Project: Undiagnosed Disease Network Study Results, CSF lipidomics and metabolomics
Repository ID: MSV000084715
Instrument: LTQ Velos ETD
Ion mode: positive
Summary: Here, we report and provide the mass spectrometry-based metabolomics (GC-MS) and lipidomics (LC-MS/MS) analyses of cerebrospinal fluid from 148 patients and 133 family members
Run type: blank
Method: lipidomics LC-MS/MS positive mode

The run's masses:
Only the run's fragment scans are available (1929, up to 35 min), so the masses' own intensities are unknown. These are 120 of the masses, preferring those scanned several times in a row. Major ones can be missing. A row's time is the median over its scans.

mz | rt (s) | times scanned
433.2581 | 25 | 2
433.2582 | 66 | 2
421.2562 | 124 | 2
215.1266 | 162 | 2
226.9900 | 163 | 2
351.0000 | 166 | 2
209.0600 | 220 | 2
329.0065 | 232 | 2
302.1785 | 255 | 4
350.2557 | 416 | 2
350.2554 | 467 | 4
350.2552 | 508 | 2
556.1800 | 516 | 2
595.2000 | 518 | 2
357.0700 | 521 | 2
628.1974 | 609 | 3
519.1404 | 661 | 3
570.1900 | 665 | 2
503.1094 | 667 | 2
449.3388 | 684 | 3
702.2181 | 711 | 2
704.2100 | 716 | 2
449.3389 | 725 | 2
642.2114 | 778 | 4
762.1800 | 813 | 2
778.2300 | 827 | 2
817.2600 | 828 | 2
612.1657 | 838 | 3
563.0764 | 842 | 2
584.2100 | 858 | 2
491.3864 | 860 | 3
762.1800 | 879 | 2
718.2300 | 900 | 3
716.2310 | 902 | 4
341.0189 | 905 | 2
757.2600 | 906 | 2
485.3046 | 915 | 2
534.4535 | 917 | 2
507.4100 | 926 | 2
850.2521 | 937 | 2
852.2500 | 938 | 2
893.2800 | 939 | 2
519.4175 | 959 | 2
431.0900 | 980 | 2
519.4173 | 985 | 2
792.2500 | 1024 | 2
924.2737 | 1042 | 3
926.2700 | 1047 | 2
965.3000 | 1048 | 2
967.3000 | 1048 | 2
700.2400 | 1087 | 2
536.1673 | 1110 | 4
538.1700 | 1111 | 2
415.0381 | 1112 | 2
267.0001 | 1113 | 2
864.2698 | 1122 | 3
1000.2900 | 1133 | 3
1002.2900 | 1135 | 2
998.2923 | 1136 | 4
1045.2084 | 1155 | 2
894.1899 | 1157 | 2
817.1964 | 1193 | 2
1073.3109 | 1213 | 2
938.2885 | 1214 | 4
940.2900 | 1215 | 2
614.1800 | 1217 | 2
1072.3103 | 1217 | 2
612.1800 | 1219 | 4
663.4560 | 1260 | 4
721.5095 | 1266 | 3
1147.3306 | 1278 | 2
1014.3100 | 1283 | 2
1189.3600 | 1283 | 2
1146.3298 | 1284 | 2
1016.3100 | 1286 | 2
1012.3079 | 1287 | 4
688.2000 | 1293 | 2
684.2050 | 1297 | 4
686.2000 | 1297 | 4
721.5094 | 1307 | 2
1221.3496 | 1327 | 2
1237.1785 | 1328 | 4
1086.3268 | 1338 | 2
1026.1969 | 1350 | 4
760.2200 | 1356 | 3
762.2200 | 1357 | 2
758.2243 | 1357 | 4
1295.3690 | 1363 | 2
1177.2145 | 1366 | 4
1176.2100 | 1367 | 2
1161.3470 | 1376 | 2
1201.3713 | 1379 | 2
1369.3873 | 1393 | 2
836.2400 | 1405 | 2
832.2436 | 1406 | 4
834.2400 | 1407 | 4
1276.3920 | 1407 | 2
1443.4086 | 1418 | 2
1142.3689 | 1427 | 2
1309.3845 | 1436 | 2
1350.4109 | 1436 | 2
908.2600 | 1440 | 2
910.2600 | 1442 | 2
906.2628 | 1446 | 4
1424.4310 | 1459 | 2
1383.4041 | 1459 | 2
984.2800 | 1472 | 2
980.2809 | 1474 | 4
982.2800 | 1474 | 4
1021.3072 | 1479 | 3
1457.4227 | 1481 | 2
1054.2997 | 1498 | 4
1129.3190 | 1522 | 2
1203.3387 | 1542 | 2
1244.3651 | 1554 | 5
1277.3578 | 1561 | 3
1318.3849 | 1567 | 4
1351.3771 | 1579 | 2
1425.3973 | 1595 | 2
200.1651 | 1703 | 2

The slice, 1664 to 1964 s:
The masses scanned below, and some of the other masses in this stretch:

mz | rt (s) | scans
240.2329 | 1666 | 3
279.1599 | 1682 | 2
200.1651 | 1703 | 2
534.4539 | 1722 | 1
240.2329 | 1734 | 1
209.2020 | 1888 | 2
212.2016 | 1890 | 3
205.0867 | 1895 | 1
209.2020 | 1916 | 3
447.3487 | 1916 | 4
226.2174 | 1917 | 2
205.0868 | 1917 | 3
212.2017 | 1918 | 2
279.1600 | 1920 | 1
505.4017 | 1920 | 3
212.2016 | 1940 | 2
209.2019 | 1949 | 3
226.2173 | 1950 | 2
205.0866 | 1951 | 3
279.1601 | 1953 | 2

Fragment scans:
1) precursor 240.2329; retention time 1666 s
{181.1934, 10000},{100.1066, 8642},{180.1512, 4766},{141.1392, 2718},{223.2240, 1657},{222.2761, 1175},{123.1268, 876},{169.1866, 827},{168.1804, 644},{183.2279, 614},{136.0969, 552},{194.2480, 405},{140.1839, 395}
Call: No confident match or formula.

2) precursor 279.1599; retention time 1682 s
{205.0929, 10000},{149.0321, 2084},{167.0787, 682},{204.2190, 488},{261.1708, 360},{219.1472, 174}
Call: The ion is C16H23O4+. This scan alone may not settle the call. Some main peaks are unassigned, so the spectrum may be mixed.

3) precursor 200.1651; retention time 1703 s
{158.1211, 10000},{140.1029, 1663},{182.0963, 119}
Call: Ion formula probably C11H22NO2+. Some main peaks are unassigned, so the spectrum may be mixed.

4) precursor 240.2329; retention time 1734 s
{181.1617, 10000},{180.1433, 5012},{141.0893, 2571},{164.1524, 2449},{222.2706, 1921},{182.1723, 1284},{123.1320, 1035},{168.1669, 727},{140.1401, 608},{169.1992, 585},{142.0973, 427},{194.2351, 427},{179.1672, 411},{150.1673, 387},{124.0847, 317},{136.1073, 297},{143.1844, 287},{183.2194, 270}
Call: Ion formula probably C15H30NO+. This scan alone may not settle the call.

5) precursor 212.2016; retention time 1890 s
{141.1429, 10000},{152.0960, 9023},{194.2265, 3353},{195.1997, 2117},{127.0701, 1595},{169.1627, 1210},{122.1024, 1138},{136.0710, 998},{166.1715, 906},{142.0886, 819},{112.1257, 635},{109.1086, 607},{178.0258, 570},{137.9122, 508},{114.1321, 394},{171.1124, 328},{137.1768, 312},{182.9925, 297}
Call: Ion formula probably C13H26NO+. This scan alone may not settle the call.

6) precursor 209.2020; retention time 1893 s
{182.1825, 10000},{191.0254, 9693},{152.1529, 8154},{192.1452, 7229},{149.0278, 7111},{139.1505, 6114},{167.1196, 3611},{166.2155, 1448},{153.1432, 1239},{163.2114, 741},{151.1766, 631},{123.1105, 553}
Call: Ion formula probably C13H25N2+. This scan alone may not settle the call.

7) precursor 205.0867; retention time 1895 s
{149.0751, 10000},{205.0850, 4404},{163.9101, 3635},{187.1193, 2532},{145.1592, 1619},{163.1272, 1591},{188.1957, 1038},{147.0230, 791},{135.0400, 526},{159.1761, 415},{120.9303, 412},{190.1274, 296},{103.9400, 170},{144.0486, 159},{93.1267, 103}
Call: Ion formula probably C12H13O3+. This scan alone may not settle the call. Some main peaks are unassigned, so the spectrum may be mixed.

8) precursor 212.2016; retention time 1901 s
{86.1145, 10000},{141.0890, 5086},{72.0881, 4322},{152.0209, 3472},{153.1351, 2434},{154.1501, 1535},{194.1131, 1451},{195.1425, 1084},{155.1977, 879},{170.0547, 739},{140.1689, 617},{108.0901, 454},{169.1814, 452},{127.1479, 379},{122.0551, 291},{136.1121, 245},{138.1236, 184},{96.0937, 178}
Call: Ion formula probably C13H26NO+. This scan alone may not settle the call.

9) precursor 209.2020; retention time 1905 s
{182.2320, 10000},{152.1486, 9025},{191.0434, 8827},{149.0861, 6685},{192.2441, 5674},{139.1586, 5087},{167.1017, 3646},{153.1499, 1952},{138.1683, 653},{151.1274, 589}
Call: Ion formula probably C13H25N2+. This scan alone may not settle the call.

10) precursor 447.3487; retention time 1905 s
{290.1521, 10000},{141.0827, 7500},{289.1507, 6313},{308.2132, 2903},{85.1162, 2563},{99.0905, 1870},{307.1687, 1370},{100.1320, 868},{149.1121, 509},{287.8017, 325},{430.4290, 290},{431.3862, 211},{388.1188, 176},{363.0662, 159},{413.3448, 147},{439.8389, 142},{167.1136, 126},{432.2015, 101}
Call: Ion formula probably C28H47O4+. This scan alone may not settle the call. Some main peaks are unassigned, so the spectrum may be mixed.

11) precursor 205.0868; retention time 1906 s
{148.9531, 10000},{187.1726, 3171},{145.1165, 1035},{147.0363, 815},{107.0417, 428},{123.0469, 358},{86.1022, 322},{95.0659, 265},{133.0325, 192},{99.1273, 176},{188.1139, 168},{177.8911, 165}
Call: Ion formula probably C12H13O3+. This scan alone may not settle the call. Some main peaks are unassigned, so the spectrum may be mixed.

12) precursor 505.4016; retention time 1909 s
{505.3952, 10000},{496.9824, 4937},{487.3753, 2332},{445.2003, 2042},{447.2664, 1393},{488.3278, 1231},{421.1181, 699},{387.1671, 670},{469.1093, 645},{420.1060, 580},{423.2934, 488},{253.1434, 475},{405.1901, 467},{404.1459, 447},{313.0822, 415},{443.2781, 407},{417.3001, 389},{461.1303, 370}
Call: Ion formula probably C30H53N2O4+. This scan alone may not settle the call. Some main peaks are unassigned, so the spectrum may be mixed.

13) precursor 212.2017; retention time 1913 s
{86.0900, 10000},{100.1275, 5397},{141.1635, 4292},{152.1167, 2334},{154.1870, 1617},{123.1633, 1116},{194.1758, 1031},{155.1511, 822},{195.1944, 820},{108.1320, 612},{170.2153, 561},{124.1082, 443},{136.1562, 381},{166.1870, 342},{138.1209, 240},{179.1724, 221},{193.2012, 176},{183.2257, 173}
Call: Ion formula probably C13H26NO+. This scan alone may not settle the call.

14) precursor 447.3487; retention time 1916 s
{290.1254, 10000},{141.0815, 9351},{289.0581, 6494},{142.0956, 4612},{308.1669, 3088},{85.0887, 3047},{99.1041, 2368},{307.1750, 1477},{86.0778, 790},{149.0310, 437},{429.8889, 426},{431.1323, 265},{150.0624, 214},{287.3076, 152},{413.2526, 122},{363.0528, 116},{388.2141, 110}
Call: Ion formula probably C28H47O4+. This scan alone may not settle the call. Some main peaks are unassigned, so the spectrum may be mixed.

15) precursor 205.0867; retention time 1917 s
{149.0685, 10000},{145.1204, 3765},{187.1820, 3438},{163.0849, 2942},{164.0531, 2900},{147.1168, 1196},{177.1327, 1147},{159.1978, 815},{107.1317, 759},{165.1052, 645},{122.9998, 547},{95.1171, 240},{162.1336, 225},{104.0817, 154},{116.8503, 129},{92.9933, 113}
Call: Ion formula probably C12H13O3+. This scan alone may not settle the call. Some main peaks are unassigned, so the spectrum may be mixed.

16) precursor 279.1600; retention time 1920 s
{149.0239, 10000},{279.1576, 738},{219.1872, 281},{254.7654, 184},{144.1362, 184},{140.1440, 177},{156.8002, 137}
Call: Ion formula probably C16H23O4+. (p = 0.78). Class: Benzene and substituted derivatives.
Possible structures for C16H22O4 [M+H]+ (probability): Dibutyl phthalate, CCCCOC(=O)c1ccccc1C(=O)OCCCC: 0.15; Diisobutyl phthalate, CC(C)COC(=O)c1ccccc1C(=O)OCC(C)C: 0.05; Octyl hydrogen phthalate, CCCCCCCCOC(=O)c1ccccc1C(=O)O: 0.04; not listed: 0.76
Peaks: 279.1576 precursor; 149.0239 C8H5O3+

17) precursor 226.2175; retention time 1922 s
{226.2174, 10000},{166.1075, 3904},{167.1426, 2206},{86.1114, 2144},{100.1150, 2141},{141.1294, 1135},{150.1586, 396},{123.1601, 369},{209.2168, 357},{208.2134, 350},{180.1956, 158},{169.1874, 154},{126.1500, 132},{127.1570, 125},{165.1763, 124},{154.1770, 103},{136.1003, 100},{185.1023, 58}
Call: Ion formula probably C14H28NO+. This scan alone may not settle the call.

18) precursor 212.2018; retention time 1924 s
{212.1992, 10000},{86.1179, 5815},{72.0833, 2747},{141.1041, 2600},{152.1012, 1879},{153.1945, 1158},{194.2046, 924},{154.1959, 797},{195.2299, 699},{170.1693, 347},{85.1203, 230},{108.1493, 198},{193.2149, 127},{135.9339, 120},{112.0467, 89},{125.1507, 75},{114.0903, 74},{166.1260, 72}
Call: Ion formula probably C13H26NO+. This scan alone may not settle the call.

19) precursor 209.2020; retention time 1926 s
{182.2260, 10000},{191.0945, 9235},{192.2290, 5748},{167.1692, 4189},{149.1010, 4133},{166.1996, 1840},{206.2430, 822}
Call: Ion formula probably C13H25N2+. This scan alone may not settle the call.

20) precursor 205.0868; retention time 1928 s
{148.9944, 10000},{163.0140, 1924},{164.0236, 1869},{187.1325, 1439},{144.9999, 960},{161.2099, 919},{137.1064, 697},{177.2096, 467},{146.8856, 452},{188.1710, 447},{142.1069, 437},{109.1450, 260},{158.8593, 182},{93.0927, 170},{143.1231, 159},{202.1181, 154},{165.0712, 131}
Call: Ion formula probably C12H13O3+. This scan alone may not settle the call. Some main peaks are unassigned, so the spectrum may be mixed.

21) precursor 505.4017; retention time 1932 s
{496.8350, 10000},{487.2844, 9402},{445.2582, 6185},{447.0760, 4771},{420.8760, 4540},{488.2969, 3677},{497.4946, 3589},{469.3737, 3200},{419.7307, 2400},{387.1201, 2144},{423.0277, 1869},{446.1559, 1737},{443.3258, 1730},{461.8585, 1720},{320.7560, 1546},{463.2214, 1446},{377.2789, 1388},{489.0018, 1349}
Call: Ion formula probably C30H53N2O4+. This scan alone may not settle the call.

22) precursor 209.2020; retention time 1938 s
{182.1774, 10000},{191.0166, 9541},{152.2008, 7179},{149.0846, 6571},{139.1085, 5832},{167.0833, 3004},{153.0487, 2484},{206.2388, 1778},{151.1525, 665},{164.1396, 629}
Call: Ion formula probably C13H25N2+. This scan alone may not settle the call.

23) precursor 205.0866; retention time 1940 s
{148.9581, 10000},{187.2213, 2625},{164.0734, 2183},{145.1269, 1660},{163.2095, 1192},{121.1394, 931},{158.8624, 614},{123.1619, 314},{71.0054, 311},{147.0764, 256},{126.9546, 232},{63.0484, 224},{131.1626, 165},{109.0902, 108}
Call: Ion formula probably C12H13O3+. This scan alone may not settle the call. Some main peaks are unassigned, so the spectrum may be mixed.

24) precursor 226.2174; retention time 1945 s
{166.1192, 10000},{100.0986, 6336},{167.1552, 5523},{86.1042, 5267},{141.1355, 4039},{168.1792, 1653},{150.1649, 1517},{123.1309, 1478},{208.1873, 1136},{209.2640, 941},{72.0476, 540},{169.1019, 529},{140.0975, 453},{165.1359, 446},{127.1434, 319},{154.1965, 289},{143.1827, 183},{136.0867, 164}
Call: Ion formula probably C14H28NO+. This scan alone may not settle the call.

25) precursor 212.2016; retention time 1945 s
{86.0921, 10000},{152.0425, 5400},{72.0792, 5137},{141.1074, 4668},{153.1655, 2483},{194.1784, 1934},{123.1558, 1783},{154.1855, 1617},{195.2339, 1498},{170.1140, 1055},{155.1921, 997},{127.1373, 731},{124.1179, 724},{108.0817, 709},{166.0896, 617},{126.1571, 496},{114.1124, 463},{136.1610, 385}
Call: Ion formula probably C13H26NO+. This scan alone may not settle the call.

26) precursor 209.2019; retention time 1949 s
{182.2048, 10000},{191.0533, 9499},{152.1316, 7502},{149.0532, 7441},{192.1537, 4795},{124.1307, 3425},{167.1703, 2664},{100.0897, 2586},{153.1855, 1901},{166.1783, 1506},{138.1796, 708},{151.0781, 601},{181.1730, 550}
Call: Ion formula probably C13H25N2+. This scan alone may not settle the call.

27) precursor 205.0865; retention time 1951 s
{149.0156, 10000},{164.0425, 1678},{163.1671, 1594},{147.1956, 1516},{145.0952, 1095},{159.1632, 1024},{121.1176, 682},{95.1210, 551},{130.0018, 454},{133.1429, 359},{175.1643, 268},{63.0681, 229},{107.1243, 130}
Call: The ion is C12H13O3+. This scan alone may not settle the call. Some main peaks are unassigned, so the spectrum may be mixed.

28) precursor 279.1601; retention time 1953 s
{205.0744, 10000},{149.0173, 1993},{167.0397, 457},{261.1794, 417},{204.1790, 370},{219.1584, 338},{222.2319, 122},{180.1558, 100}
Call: Ion formula probably C16H23O4+. This scan alone may not settle the call. Some main peaks are unassigned, so the spectrum may be mixed.

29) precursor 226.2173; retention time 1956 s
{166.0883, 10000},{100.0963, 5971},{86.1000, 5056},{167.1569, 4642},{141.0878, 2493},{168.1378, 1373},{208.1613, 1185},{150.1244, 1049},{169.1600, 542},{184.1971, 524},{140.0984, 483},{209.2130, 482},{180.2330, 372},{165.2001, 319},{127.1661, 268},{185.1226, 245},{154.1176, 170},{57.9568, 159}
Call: Ion formula probably C14H28NO+. This scan alone may not settle the call.

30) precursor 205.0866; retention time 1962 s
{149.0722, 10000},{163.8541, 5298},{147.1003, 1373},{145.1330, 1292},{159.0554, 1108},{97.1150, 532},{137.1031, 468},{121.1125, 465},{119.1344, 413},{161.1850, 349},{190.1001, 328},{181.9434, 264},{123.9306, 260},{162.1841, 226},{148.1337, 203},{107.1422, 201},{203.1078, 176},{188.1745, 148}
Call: Ion formula probably C12H13O3+. This scan alone may not settle the call. Some main peaks are unassigned, so the spectrum may be mixed.

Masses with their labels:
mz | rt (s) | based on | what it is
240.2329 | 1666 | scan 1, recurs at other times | unassigned (perhaps background, or a peak's tail)
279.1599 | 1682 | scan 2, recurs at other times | probably C16H23O4+ (the spectrum may be mixed) (perhaps background, or a peak's tail)
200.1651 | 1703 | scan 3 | tentatively C11H22NO2+ (the spectrum may be mixed)
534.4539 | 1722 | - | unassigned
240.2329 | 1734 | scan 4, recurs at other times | tentatively C15H30NO+ (perhaps background, or a peak's tail)
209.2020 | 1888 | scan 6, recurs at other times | tentatively C13H25N2+ (perhaps background, or a peak's tail)
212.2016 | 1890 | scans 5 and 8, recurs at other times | tentatively C13H26NO+ (perhaps background, or a peak's tail)
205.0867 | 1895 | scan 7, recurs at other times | tentatively C12H13O3+ (the spectrum may be mixed) (perhaps background, or a peak's tail)
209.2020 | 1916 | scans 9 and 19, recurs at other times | tentatively C13H25N2+ (perhaps background, or a peak's tail)
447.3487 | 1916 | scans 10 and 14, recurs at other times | tentatively C28H47O4+ (the spectrum may be mixed) (perhaps background, or a peak's tail)
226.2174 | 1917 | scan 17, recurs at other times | tentatively C14H28NO+ (perhaps background, or a peak's tail)
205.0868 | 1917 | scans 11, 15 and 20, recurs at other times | tentatively C12H13O3+ (the spectrum may be mixed) (perhaps background, or a peak's tail)
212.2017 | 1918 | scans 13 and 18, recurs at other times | tentatively C13H26NO+ (perhaps background, or a peak's tail)
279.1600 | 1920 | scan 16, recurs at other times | tentatively C16H23O4+ (perhaps background, or a peak's tail)
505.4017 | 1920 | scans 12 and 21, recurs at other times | tentatively C30H53N2O4+ (the spectrum may be mixed) (perhaps background, or a peak's tail)
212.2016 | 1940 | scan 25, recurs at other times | tentatively C13H26NO+ (perhaps background, or a peak's tail)
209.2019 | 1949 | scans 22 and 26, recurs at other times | tentatively C13H25N2+ (perhaps background, or a peak's tail)
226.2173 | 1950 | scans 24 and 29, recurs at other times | tentatively C14H28NO+ (perhaps background, or a peak's tail)
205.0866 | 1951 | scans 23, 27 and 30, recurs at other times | tentatively C12H13O3+ (the spectrum may be mixed) (perhaps background, or a peak's tail)
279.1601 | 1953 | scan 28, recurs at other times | tentatively C16H23O4+ (the spectrum may be mixed) (perhaps background, or a peak's tail)